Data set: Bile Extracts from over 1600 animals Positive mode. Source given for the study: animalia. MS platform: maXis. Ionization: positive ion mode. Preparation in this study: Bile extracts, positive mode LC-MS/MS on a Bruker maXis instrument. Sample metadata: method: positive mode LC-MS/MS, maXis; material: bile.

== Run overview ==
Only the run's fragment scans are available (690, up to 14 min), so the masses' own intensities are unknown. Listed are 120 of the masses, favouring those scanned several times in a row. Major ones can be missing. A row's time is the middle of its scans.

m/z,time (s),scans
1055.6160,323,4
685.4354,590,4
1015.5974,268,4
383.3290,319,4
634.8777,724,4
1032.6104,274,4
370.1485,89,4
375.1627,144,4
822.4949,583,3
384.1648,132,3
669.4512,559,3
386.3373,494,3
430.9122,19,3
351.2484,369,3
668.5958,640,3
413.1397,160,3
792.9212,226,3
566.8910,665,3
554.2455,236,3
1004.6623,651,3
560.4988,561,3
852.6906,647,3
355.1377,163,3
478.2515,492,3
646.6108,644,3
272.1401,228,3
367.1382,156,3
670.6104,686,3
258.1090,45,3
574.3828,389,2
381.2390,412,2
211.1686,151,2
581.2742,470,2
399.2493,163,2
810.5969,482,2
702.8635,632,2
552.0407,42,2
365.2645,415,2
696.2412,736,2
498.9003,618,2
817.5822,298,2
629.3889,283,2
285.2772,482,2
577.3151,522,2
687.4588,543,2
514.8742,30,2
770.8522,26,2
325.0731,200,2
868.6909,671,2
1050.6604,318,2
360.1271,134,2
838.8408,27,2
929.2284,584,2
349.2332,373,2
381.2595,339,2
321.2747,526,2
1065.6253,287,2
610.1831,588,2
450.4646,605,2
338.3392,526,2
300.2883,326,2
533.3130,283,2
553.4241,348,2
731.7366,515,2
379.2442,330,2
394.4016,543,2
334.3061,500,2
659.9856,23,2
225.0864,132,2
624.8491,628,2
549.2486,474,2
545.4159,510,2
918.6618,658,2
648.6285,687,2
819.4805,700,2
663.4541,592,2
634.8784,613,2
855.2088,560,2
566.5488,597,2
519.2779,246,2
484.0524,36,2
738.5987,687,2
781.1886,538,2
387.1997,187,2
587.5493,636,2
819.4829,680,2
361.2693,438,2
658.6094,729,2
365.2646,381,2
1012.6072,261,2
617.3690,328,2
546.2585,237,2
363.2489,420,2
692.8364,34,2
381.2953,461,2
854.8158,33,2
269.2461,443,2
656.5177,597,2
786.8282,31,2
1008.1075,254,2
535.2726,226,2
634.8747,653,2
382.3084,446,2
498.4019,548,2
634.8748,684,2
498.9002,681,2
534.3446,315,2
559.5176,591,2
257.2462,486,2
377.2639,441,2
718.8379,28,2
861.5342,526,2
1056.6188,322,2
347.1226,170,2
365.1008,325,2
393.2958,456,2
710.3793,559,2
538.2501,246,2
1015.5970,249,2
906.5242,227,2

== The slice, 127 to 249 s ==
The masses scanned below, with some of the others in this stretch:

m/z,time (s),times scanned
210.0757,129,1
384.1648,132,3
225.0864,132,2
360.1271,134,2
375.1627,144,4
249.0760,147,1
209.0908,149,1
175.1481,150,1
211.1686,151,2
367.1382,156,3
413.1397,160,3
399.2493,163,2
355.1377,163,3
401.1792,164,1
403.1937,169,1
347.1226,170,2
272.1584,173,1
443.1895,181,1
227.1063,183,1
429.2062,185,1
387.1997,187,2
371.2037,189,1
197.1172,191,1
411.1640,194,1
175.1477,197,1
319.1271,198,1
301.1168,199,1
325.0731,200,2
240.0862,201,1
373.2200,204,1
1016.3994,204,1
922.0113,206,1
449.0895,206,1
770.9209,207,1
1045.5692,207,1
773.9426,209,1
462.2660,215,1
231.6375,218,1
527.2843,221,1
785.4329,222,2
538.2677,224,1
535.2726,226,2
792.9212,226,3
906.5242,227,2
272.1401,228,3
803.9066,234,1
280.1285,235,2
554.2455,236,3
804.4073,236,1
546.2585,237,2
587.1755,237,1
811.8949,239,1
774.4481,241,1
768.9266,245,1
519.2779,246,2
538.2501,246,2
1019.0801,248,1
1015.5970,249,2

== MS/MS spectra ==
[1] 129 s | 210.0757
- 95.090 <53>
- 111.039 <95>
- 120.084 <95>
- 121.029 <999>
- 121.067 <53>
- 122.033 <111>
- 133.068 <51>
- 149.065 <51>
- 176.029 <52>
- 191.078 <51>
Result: Best ion formula, uncertain: C10H12NO4+. Estimated probability 0.77.
Annotated peaks: 121.029 C7H5O2+ (C3H7NO2 lost)

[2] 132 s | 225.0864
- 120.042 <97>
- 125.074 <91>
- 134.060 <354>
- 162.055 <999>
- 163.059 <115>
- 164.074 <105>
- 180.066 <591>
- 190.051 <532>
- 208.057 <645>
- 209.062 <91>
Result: Likely formula C10H12N2O4 ([M+H]+, ion C10H13N2O4+). Estimated probability 0.90.
Annotated peaks: 134.060 C8H8NO+ (C2H5NO3 lost); 162.055 C9H8NO2+ (CH5NO2 lost); 180.066 C9H10NO3+ (CH3NO lost); 190.051 C10H8NO3+ (H2O + NH3 lost)

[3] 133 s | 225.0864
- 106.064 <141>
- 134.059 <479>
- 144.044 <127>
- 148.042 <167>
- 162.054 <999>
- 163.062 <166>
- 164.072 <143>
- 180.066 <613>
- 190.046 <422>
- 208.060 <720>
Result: Likely formula C10H12N2O4 ([M+H]+, ion C10H13N2O4+). Estimated probability 0.91.
Annotated peaks: 106.064 C7H8N+; 134.059 C8H8NO+ (C2H5NO3 lost); 144.044 C9H6NO+; 162.054 C9H8NO2+ (CH5NO2 lost); 164.072 C9H10NO2+ (CH3NO2 lost); 180.066 C9H10NO3+ (CH3NO lost); 208.060 C10H10NO4+ (NH3 lost)

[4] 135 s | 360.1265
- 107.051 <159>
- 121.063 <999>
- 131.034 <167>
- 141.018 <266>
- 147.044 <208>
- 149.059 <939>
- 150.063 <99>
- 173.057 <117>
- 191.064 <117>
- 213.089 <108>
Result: Unknown.

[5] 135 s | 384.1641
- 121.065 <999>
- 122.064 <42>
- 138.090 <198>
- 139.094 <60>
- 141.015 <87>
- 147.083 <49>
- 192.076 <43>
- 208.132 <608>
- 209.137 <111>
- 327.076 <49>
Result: Likely formula C18H25NO8 ([M+H]+, ion C18H26NO8+). Estimated probability 0.94. Class: Organooxygen compounds.
Ranked candidates for C18H25NO8 [M+H]+: CCCC(=O)NCCc1ccc(OC2OC(C(=O)O)C(O)C(O)C2O)cc1 (in silico) 7%; CC(C)C(=O)NCCc1ccc(OC2OC(C(=O)O)C(O)C(O)C2O)cc1 (in silico) 6%; other 87%
Annotated peaks: 121.065 C8H9O+; 138.090 C8H12NO+; 208.132 C12H18NO2+

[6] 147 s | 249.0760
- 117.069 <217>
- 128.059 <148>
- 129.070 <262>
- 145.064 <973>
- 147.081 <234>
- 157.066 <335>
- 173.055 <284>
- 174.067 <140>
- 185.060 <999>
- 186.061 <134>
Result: Likely formula C13H12O5 ([M+H]+, ion C13H13O5+). Estimated probability 0.96.
Annotated peaks: 117.069 C9H9+; 129.070 C10H9+; 145.064 C10H9O+; 147.081 C10H11O+; 157.066 C11H9O+ (C2H4O4 lost); 185.060 C12H9O2+ (CH2O2 + H2O lost)

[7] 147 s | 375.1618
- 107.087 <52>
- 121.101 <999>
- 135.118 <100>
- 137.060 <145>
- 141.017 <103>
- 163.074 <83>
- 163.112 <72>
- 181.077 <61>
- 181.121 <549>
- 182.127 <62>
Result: Likely formula C17H26O9 ([M+H]+, ion C17H27O9+). Estimated probability 0.90.
Annotated peaks: 121.101 C9H13+; 137.060 C8H9O2+; 141.017 C6H5O4+; 163.074 C10H11O2+; 163.112 C11H15O+; 181.121 C11H17O2+

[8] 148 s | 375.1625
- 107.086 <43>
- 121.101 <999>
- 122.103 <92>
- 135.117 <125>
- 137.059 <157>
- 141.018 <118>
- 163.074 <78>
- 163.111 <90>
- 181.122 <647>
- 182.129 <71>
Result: Likely formula C17H26O9 ([M+H]+, ion C17H27O9+). Estimated probability 0.91.
Annotated peaks: 107.086 C8H11+; 121.101 C9H13+; 135.117 C10H15+; 137.059 C8H9O2+; 141.018 C6H5O4+; 163.074 C10H11O2+; 163.111 C11H15O+; 181.122 C11H17O2+

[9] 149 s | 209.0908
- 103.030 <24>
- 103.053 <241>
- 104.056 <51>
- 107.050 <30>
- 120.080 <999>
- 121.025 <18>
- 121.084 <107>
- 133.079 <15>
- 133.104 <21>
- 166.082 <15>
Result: Likely formula C10H12N2O3 ([M+H]+, ion C10H13N2O3+). Estimated probability 0.96. Class: Carboxylic acids and derivatives.
Ranked candidates for C10H12N2O3 [M+H]+: N-carbamoylphenylalanine, NC(=O)NC(Cc1ccccc1)C(=O)O 46%; other 54%
Annotated peaks: 103.053 C8H7+; 120.080 C8H10N+ (C2H3NO3 lost)

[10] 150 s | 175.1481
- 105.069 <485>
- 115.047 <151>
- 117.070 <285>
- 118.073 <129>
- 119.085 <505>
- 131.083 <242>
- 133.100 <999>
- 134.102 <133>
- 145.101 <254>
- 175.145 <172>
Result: Formula candidates: C13H19+, score 0.81. If C13H19+: assigned ions: 145.101 C11H13+, 133.100 C10H13+, 119.085 C9H11+, 117.070 C9H9+, 105.069 C8H9+. Losses from the precursor: C3H6 to 133.100, C4H8 to 119.085.

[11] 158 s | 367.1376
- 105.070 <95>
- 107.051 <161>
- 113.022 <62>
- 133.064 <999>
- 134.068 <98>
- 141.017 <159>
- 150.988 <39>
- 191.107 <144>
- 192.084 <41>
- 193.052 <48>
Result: Losses from the precursor: C6H8O6 to 191.107. Fragments with one fitting formula: 105.070 C8H9+.

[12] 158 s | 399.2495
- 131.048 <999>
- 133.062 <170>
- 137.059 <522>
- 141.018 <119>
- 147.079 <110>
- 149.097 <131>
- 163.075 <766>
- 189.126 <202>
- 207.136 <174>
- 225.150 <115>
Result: Best ion formula, uncertain: C18H40O7P+. This ion alone may not settle the call. Estimated probability 0.54.
Annotated peaks: 131.048 C9H7O+; 137.059 C8H9O2+; 141.018 C6H5O4+; 149.097 C10H13O+; 163.075 C10H11O2+; 189.126 C13H17O+; 207.136 C13H19O2+

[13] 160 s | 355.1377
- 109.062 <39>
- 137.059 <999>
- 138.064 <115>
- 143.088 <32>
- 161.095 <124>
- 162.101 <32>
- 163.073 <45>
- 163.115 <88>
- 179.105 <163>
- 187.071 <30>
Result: Best ion formula, uncertain: C17H23O8+. Estimated probability 0.61.
Annotated peaks: 137.059 C8H9O2+; 161.095 C11H13O+; 179.105 C11H15O2+

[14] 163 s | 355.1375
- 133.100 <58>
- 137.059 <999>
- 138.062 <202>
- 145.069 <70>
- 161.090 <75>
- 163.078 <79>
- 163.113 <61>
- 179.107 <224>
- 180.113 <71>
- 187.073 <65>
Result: Best ion formula, uncertain: C17H23O8+. Estimated probability 0.54.
Annotated peaks: 133.100 C10H13+; 137.059 C8H9O2+; 179.107 C11H15O2+

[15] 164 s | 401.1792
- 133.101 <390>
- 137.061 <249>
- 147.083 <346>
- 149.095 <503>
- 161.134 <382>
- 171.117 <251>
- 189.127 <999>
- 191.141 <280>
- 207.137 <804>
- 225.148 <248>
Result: Likely formula C19H28O9 ([M+H]+, ion C19H29O9+). Estimated probability 0.90.
Annotated peaks: 133.101 C10H13+; 137.061 C8H9O2+; 149.095 C10H13O+; 171.117 C13H15+; 189.127 C13H17O+; 207.137 C13H19O2+; 225.148 C13H21O3+

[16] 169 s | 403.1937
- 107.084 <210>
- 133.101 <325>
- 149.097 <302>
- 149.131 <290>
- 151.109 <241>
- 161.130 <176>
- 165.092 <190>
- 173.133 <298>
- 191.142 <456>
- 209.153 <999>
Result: Ion formula C19H31O9+; adduct and structure open. Estimated probability 0.95.
Annotated peaks: 133.101 C10H13+; 149.097 C10H13O+; 149.131 C11H17+; 165.092 C10H13O2+; 173.133 C13H17+; 191.142 C13H19O+; 209.153 C13H21O2+

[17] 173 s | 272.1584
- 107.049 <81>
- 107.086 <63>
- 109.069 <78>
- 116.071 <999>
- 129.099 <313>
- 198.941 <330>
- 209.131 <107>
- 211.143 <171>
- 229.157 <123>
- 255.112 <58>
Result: Fragments with one fitting formula: 116.071 C5H10NO2+.

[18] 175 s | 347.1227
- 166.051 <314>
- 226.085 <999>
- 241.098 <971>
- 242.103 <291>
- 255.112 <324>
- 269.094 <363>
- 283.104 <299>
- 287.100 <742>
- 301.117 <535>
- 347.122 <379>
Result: Likely formula C17H18N2O6 ([M+H]+, ion C17H19N2O6+). Estimated probability 0.78.
Annotated peaks: 166.051 C8H8NO3+; 226.085 C14H12NO2+; 241.098 C14H13N2O2+; 255.112 C15H15N2O2+ (C2H4O4 lost); 287.100 C15H15N2O4+ (C2H4O2 lost); 301.117 C16H17N2O4+ (CH2O2 lost); 347.122 C17H19N2O6+ (precursor)

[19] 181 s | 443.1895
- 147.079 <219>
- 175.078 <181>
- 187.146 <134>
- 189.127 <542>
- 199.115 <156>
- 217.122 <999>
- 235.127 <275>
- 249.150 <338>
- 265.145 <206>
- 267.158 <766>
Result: Best ion formula, uncertain: C21H31O10+. Estimated probability 0.80.
Annotated peaks: 147.079 C10H11O+; 187.146 C14H19+; 189.127 C13H17O+; 217.122 C14H17O2+; 249.150 C15H21O3+; 265.145 C15H21O4+; 267.158 C15H23O4+

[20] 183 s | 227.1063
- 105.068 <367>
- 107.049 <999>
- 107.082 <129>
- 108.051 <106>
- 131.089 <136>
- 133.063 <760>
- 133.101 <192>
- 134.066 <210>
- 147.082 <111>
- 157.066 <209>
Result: Ion formula C15H15O2+; adduct and structure open. Estimated probability 0.91.
Ranked candidates for C15H14O2 [M+H]+: 4,4'-bis(hydroxy)-alpha-methylstilbene, CC(=Cc1ccc(O)cc1)c1ccc(O)cc1 10%; other 90%
Annotated peaks: 107.049 C7H7O+; 133.063 C9H9O+ (C6H6O lost); 157.066 C11H9O+ (C4H6O lost)

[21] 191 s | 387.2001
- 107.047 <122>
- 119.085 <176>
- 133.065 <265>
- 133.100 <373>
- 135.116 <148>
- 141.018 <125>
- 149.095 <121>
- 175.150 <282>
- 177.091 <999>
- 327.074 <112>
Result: Likely formula C19H30O8 ([M+H]+, ion C19H31O8+). This scan alone may not settle the call. Estimated probability 0.77.
Annotated peaks: 119.085 C9H11+; 133.065 C9H9O+; 133.100 C10H13+; 135.116 C10H15+; 141.018 C6H5O4+; 149.095 C10H13O+; 177.091 C11H13O2+

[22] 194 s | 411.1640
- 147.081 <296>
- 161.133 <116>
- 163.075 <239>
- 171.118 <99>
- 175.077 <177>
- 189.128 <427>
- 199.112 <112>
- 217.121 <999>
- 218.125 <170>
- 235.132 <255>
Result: Best ion formula, uncertain: C20H27O9+. Estimated probability 0.85.
Annotated peaks: 147.081 C10H11O+; 161.133 C12H17+; 163.075 C10H11O2+; 175.077 C11H11O2+; 189.128 C13H17O+; 199.112 C14H15O+; 217.121 C14H17O2+; 235.132 C14H19O3+

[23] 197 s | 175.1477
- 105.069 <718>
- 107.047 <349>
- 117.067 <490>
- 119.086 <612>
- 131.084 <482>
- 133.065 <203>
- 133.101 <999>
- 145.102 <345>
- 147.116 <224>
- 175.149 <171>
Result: Best ion formula, uncertain: C13H19+. The call may need more than this one scan. Estimated probability 0.71.
Annotated peaks: 105.069 C8H9+ (C5H10 lost); 119.086 C9H11+ (C4H8 lost); 131.084 C10H11+ (C3H8 lost); 133.101 C10H13+ (C3H6 lost); 147.116 C11H15+ (C2H4 lost); 175.149 C13H19+ (precursor)

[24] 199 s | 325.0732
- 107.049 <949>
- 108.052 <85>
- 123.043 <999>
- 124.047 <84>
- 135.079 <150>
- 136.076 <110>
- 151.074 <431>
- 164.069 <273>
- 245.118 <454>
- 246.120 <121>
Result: Likely formula C15H16O6S ([M+H]+, ion C15H17O6S+). Estimated probability 0.93.
Annotated peaks: 107.049 C7H7O+; 123.043 C7H7O2+; 135.079 C9H11O+; 151.074 C9H11O2+; 245.118 C15H17O3+ (SO3 lost)

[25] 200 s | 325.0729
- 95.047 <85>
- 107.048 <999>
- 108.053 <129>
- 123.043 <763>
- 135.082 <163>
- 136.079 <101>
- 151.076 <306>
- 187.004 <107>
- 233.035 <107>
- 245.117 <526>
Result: Likely formula C15H16O6S ([M+H]+, ion C15H17O6S+). Estimated probability 0.92.
Annotated peaks: 107.048 C7H7O+; 123.043 C7H7O2+; 151.076 C9H11O2+; 187.004 C7H7O4S+; 245.117 C15H17O3+ (SO3 lost)

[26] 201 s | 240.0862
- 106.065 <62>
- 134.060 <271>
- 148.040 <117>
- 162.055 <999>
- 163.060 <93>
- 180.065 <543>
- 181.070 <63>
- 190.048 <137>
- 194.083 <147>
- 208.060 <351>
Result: Ion formula C11H14NO5+; adduct and structure open. Estimated probability 1.00.
Annotated peaks: 106.065 C7H8N+; 134.060 C8H8NO+; 148.040 C8H6NO2+ (C3H8O3 lost); 162.055 C9H8NO2+ (C2H6O3 lost); 180.065 C9H10NO3+ (C2H4O2 lost); 190.048 C10H8NO3+; 194.083 C10H12NO3+ (CH2O2 lost); 208.060 C10H10NO4+ (CH4O lost)

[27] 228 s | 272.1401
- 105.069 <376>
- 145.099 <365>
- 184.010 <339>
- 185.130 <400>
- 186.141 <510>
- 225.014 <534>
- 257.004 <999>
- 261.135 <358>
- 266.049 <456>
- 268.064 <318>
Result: Best ion formula, uncertain: C15H18N3O2+. This scan alone may not settle the call. Some main peaks are unassigned, so the spectrum may be mixed.

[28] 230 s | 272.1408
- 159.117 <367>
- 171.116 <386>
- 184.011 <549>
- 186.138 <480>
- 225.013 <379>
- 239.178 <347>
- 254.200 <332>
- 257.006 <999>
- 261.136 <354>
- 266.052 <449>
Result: Best ion formula, uncertain: C15H18N3O2+. This scan alone may not settle the call. Some main peaks are unassigned, so the spectrum may be mixed.

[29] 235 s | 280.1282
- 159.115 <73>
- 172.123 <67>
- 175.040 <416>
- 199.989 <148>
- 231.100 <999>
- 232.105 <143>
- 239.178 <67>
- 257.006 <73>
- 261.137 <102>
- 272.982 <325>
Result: No annotation.

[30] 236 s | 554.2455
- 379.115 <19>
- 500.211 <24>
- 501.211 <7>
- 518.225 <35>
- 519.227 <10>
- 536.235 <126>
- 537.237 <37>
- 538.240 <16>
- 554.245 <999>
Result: Losses from the precursor: H2O to 536.235, 2 H2O to 518.225.

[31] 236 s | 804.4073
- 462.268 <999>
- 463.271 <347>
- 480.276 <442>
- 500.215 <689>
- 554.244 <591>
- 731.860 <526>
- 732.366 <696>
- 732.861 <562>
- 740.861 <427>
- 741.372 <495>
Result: No annotation.

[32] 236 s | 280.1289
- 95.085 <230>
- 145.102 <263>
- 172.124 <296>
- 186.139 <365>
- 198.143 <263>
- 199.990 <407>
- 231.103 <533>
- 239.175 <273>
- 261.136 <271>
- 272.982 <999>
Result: Fragments with one fitting formula: 145.102 C11H13+.

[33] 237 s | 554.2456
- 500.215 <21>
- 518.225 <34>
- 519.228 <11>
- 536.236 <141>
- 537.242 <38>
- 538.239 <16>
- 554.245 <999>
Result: Formula candidates: C34H37NO4P+, score 0.81; C23H40NO14+, score 0.19. The first would be C34H36NO4P as [M+H]+. Losses from the precursor: H2O to 536.236, 2 H2O to 518.225, 3 H2O to 500.215.

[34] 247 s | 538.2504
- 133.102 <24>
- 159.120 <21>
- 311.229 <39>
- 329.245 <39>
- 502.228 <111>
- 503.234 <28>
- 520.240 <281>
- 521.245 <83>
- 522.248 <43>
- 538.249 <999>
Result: Losses from the precursor: H2O to 520.240, 2 H2O to 502.228.

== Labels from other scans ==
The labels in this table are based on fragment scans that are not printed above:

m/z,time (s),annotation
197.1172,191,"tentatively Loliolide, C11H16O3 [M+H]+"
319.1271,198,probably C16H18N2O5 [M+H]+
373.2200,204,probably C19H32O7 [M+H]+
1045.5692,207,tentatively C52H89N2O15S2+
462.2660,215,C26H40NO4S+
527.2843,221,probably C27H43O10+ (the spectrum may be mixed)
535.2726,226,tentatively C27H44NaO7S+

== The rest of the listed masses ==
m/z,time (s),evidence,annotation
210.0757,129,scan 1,tentatively C10H12NO4+
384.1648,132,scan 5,probably C18H25NO8 [M+H]+
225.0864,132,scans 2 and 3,probably C10H12N2O4 [M+H]+
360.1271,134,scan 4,unknown
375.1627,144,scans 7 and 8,probably C17H26O9 [M+H]+
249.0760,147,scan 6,probably C13H12O5 [M+H]+
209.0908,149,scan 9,probably C10H12N2O3 [M+H]+
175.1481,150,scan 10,unknown
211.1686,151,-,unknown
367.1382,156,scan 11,unknown
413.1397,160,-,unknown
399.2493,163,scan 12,tentatively C18H40O7P+
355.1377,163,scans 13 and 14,tentatively C17H23O8+
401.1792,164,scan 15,probably C19H28O9 [M+H]+
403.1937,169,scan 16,C19H31O9+
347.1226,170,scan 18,probably C17H18N2O6 [M+H]+
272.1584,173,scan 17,unknown
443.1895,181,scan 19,tentatively C21H31O10+
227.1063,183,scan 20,C15H15O2+
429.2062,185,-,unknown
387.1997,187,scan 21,probably C19H30O8 [M+H]+
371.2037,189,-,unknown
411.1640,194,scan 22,tentatively C20H27O9+
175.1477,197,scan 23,tentatively C13H19+
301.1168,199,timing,probably [M+H-H2O]+ of the molecule that gives 319.1271 (C16H18N2O5)
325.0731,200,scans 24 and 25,probably C15H16O6S [M+H]+
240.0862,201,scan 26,C11H14NO5+
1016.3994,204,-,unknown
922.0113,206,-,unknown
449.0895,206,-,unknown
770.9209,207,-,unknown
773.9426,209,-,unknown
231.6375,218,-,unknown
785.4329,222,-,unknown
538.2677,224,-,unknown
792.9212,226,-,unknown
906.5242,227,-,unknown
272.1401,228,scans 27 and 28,tentatively C15H18N3O2+ (the spectrum may be mixed)
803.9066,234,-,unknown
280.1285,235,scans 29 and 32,unknown
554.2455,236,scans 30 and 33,unknown
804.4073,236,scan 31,unknown
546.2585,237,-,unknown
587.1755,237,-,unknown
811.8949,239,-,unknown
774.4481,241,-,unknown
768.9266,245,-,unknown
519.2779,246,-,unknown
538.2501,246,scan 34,unknown
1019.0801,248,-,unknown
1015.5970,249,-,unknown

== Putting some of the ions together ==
- At 198 s, 2 masses probably come from one molecule, C16H18N2O5: 319.1271 [M+H]+ and 301.1168 [M+H-H2O]+.